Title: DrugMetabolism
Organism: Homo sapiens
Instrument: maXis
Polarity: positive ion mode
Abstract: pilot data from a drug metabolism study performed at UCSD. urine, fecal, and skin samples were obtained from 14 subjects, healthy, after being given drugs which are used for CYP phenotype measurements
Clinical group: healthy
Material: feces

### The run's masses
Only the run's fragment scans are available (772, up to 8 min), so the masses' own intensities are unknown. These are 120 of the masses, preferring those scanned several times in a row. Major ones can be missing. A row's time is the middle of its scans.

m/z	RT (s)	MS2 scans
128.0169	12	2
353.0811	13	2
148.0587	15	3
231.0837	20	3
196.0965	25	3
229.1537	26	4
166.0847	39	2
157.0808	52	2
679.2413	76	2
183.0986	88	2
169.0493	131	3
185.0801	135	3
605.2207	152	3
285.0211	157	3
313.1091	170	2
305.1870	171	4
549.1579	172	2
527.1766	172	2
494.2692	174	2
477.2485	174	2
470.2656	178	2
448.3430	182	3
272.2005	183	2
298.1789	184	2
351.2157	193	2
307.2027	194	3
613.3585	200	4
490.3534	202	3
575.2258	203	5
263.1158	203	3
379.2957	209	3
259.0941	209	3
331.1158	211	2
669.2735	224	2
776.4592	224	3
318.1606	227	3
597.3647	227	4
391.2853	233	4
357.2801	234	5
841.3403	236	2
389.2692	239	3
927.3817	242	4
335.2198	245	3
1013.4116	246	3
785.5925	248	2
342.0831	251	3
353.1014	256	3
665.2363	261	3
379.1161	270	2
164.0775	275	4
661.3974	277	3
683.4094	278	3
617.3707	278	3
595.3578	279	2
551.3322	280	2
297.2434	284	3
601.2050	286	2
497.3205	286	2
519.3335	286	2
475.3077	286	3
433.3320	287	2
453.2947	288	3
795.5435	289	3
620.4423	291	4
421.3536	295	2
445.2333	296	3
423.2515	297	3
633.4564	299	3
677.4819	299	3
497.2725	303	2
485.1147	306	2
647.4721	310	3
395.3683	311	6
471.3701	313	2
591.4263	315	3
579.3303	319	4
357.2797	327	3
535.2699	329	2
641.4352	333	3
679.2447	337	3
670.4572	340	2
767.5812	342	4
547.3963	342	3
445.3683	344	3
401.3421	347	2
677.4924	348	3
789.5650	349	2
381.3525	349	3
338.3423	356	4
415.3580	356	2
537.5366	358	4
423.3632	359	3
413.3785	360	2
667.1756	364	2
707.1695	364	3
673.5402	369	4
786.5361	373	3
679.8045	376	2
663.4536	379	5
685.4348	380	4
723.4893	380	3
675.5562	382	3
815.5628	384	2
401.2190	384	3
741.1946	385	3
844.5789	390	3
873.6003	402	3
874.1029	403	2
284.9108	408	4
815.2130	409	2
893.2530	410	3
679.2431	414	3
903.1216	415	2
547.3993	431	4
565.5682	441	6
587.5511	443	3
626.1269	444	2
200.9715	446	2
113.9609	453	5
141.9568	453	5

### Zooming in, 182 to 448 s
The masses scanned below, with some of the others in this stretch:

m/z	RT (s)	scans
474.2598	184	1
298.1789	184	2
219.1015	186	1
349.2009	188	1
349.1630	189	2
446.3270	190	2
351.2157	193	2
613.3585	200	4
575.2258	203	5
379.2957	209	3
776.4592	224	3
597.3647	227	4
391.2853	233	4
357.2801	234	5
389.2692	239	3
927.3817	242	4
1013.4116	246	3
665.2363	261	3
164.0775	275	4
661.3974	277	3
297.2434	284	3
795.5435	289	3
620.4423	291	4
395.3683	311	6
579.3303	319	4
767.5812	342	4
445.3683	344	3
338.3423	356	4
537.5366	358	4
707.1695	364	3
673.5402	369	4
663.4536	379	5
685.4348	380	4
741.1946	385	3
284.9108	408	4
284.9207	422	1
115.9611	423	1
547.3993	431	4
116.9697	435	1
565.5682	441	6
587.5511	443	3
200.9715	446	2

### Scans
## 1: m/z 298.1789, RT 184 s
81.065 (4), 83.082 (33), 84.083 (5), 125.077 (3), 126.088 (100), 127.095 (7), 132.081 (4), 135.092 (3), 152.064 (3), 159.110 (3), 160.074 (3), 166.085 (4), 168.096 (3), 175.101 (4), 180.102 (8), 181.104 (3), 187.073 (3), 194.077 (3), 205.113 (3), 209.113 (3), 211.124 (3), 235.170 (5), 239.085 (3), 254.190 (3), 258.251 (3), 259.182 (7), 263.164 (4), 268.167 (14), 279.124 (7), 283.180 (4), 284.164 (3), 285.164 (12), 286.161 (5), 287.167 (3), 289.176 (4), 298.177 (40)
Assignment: Best ion formula, uncertain: C19H24NO2+. This ion alone may not settle the call. Much of the strong signal is not assigned to this ion.

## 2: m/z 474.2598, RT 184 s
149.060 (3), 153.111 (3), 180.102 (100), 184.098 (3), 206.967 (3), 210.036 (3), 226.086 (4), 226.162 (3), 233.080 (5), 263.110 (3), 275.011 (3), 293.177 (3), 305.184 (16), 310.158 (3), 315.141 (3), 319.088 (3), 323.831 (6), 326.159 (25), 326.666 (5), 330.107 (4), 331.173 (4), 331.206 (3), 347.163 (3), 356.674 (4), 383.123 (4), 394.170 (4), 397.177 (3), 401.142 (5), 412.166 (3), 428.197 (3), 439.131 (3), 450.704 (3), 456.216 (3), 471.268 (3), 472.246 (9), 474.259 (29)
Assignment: Ranked ion formulas (unconfirmed): C21H42NNaO7P+, score 0.11. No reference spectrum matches.

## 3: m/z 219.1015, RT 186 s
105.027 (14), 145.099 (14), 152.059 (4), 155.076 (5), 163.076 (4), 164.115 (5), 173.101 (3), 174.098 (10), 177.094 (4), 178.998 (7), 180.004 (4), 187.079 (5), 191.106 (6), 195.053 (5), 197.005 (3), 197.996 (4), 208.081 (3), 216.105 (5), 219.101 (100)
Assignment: The ion is C13H15O3+. A better scan would help confirm this.

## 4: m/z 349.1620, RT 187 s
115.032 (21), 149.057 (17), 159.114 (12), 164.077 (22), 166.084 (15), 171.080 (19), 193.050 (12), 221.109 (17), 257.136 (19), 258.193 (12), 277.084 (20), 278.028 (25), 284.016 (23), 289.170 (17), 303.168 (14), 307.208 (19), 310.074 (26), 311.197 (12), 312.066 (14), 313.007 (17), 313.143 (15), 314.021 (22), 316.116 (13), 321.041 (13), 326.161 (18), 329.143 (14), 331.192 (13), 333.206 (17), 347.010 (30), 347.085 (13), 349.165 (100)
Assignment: Best ion formula, uncertain: C19H25O6+. The call may need more than this one scan.

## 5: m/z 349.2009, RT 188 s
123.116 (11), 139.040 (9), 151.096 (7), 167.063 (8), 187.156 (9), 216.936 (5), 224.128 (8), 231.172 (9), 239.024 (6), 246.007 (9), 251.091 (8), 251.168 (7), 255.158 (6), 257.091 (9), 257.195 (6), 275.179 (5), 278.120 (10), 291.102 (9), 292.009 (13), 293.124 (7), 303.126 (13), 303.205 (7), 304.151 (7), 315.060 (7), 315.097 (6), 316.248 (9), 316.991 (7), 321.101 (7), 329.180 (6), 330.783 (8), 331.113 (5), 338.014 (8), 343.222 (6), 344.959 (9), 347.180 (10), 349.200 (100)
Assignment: The ion is C20H29O5+. A better scan would help confirm this.

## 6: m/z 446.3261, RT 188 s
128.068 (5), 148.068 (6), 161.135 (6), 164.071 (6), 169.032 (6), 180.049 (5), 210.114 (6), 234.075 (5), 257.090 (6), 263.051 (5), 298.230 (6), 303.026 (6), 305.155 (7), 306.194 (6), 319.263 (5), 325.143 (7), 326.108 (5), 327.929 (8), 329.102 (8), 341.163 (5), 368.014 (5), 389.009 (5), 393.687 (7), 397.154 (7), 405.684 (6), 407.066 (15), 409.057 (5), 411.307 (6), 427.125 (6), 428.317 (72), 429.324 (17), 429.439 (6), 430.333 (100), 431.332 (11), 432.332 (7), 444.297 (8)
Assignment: Best ion formula, uncertain: C27H44NO4+.

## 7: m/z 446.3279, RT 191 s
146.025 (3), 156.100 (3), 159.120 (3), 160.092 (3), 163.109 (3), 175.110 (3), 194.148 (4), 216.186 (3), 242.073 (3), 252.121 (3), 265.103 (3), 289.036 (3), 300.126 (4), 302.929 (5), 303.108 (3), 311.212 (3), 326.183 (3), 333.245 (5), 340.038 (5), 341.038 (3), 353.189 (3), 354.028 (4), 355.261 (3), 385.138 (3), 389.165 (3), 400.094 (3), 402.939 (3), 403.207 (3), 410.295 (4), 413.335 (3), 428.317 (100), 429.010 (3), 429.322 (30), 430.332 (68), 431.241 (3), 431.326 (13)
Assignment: The ion is C27H44NO4+.

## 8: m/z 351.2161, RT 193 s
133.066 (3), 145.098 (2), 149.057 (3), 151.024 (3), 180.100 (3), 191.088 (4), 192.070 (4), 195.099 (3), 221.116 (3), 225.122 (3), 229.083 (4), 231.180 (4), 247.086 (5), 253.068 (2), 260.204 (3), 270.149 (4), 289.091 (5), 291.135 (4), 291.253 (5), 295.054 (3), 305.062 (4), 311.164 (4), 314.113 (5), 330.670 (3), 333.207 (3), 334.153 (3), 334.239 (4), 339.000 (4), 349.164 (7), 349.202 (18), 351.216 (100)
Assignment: Best ion formula, uncertain: C18H32NaO5+. A better scan would help confirm this.

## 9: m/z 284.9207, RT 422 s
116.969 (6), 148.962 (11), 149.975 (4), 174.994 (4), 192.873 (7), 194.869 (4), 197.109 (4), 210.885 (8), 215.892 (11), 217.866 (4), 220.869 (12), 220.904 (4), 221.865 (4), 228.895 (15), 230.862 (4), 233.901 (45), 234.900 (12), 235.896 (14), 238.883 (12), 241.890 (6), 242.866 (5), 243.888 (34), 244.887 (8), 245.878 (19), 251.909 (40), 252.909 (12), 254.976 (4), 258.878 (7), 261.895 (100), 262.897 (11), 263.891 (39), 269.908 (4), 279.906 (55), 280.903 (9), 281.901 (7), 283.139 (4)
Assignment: Likely inorganic or metal-containing ion. Estimated probability 0.80.

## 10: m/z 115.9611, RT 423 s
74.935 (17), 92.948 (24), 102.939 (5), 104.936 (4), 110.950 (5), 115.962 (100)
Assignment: Likely inorganic or metal-containing ion. A better scan would help confirm this. Estimated probability 0.73.

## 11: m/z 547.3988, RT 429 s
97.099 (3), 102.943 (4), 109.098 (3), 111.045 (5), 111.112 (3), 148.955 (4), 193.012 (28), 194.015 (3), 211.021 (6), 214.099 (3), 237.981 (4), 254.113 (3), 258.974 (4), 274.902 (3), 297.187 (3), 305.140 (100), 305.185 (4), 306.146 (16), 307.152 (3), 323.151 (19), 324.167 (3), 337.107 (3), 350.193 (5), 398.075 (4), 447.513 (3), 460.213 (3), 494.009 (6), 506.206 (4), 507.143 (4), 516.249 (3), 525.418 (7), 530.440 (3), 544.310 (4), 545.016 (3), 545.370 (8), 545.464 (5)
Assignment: Ion C33H55O6+, likely [M+H]+ of C33H54O6; structure open. Estimated probability 0.89. Class: Benzene and substituted derivatives.
Assigned peaks: 111.045: C6H7O2+ | 193.012: C9H5O5+ | 211.021: C9H7O6+ | 305.140: C17H21O5+ | 323.151: C17H23O6+
Chance of each structure for C33H54O6 [M+H]+: Tris(2-ethylhexyl)trimellitate, CCCCC(CC)COC(=O)c1ccc(C(=O)OCC(CC)CCCC)c(C(=O)OCC(CC)CCCC)c1 (0.38) | trioctyl benzene-1,2,4-tricarboxylate, CCCCCCCCOC(=O)c1ccc(C(=O)OCCCCCCCC)c(C(=O)OCCCCCCCC)c1 (0.23) | CCCCCC(C)COC(=O)c1ccc(C(=O)OCCC(C)CCCC)c(C(=O)OCCCCC(C)CC)c1 (0.05) | something else (0.34)

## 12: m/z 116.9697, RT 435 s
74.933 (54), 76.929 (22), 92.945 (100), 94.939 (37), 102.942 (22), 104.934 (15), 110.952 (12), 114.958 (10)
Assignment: Likely inorganic or metal-containing ion. Estimated probability 0.80.

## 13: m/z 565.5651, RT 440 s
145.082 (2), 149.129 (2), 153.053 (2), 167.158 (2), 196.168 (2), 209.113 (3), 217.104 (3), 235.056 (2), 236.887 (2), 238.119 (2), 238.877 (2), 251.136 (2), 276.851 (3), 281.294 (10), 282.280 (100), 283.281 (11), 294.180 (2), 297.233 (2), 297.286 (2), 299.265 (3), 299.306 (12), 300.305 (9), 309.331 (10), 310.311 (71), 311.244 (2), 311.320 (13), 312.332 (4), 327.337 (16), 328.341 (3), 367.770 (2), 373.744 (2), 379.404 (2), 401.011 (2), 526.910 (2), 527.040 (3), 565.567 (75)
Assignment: [M+H]+ of C36H72N2O2; probably N-[2-(hexadecanoylamino)ethyl]octadecanamide, CCCCCCCCCCCCCCCCCC(=O)NCCNC(=O)CCCCCCCCCCCCCCC or a near isomer. Estimated probability 0.71.
Assigned peaks: 281.294: C18H37N2+ | 282.280: C18H36NO+ | 299.306: C18H39N2O+ | 310.311: C20H40NO+ | 327.337: C20H43N2O+ | 565.567: C36H73N2O2+ (precursor)

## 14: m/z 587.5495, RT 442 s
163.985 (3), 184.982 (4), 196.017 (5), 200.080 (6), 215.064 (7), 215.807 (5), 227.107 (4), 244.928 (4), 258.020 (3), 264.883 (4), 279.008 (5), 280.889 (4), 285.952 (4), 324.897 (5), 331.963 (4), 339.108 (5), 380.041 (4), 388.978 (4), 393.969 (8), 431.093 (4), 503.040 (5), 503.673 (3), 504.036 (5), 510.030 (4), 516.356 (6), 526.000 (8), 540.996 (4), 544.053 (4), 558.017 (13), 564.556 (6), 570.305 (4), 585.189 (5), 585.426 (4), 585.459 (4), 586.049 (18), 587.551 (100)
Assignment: Appears at about the same time as scan 13, and together they fit one molecule, C36H72N2O2, as [M+H]+ there and [M+Na]+ here. The ion is then C36H72N2NaO2+.

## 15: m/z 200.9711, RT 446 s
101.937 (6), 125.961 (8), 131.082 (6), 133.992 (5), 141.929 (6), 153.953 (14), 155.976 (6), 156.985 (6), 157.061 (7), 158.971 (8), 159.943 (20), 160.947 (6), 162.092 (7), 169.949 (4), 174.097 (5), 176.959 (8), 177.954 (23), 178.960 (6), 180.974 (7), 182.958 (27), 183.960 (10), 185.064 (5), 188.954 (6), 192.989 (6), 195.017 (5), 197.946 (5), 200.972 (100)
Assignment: Likely inorganic or metal-containing ion. A better scan would help confirm this. Estimated probability 0.78.

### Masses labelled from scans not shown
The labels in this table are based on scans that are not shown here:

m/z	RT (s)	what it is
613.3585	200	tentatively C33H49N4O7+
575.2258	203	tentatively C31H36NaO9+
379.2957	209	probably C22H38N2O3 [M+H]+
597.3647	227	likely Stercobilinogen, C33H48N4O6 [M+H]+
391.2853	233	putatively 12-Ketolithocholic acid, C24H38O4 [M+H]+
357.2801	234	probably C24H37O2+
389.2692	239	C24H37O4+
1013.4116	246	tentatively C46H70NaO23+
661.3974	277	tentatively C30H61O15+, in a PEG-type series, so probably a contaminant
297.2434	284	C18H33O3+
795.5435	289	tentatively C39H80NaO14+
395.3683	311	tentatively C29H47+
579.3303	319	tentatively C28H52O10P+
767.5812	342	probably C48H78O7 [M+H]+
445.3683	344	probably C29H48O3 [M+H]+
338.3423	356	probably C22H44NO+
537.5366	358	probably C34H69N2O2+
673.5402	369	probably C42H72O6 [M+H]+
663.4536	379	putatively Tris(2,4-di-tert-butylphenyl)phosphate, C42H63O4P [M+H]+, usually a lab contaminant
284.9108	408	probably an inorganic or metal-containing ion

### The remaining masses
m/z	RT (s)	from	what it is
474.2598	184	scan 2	unknown
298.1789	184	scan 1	tentatively C19H24NO2+ (the spectrum may be mixed)
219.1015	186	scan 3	probably C13H15O3+
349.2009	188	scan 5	probably C20H29O5+
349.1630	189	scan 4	tentatively C19H25O6+
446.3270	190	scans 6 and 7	tentatively C27H44NO4+
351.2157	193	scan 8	tentatively C18H32NaO5+
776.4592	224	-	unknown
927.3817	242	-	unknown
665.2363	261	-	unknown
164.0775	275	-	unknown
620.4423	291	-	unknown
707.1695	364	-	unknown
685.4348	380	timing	probably [M+Na]+ of the molecule that gives 663.4536 (putatively Tris(2,4-di-tert-butylphenyl)phosphate), usually a lab contaminant
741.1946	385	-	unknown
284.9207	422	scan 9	probably an inorganic or metal-containing ion
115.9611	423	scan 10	probably an inorganic or metal-containing ion
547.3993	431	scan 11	probably C33H54O6 [M+H]+
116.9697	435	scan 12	probably an inorganic or metal-containing ion
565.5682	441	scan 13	likely N-[2-(hexadecanoylamino)ethyl]octadecanamide or an isomer, C36H72N2O2 [M+H]+, usually a lab contaminant
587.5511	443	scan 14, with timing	probably [M+Na]+ of the molecule that gives 565.5682 (likely N-[2-(hexadecanoylamino)ethyl]octadecanamide or an isomer), usually a lab contaminant
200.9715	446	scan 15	probably an inorganic or metal-containing ion

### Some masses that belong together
- At 379 s, 2 masses probably come from one molecule, putatively Tris(2,4-di-tert-butylphenyl)phosphate (C42H63O4P), usually a lab contaminant: 663.4536 [M+H]+ and 685.4348 [M+Na]+.
- At 441 s, 2 masses probably come from one molecule, likely N-[2-(hexadecanoylamino)ethyl]octadecanamide or an isomer (C36H72N2O2), usually a lab contaminant: 565.5682 [M+H]+ and 587.5511 [M+Na]+.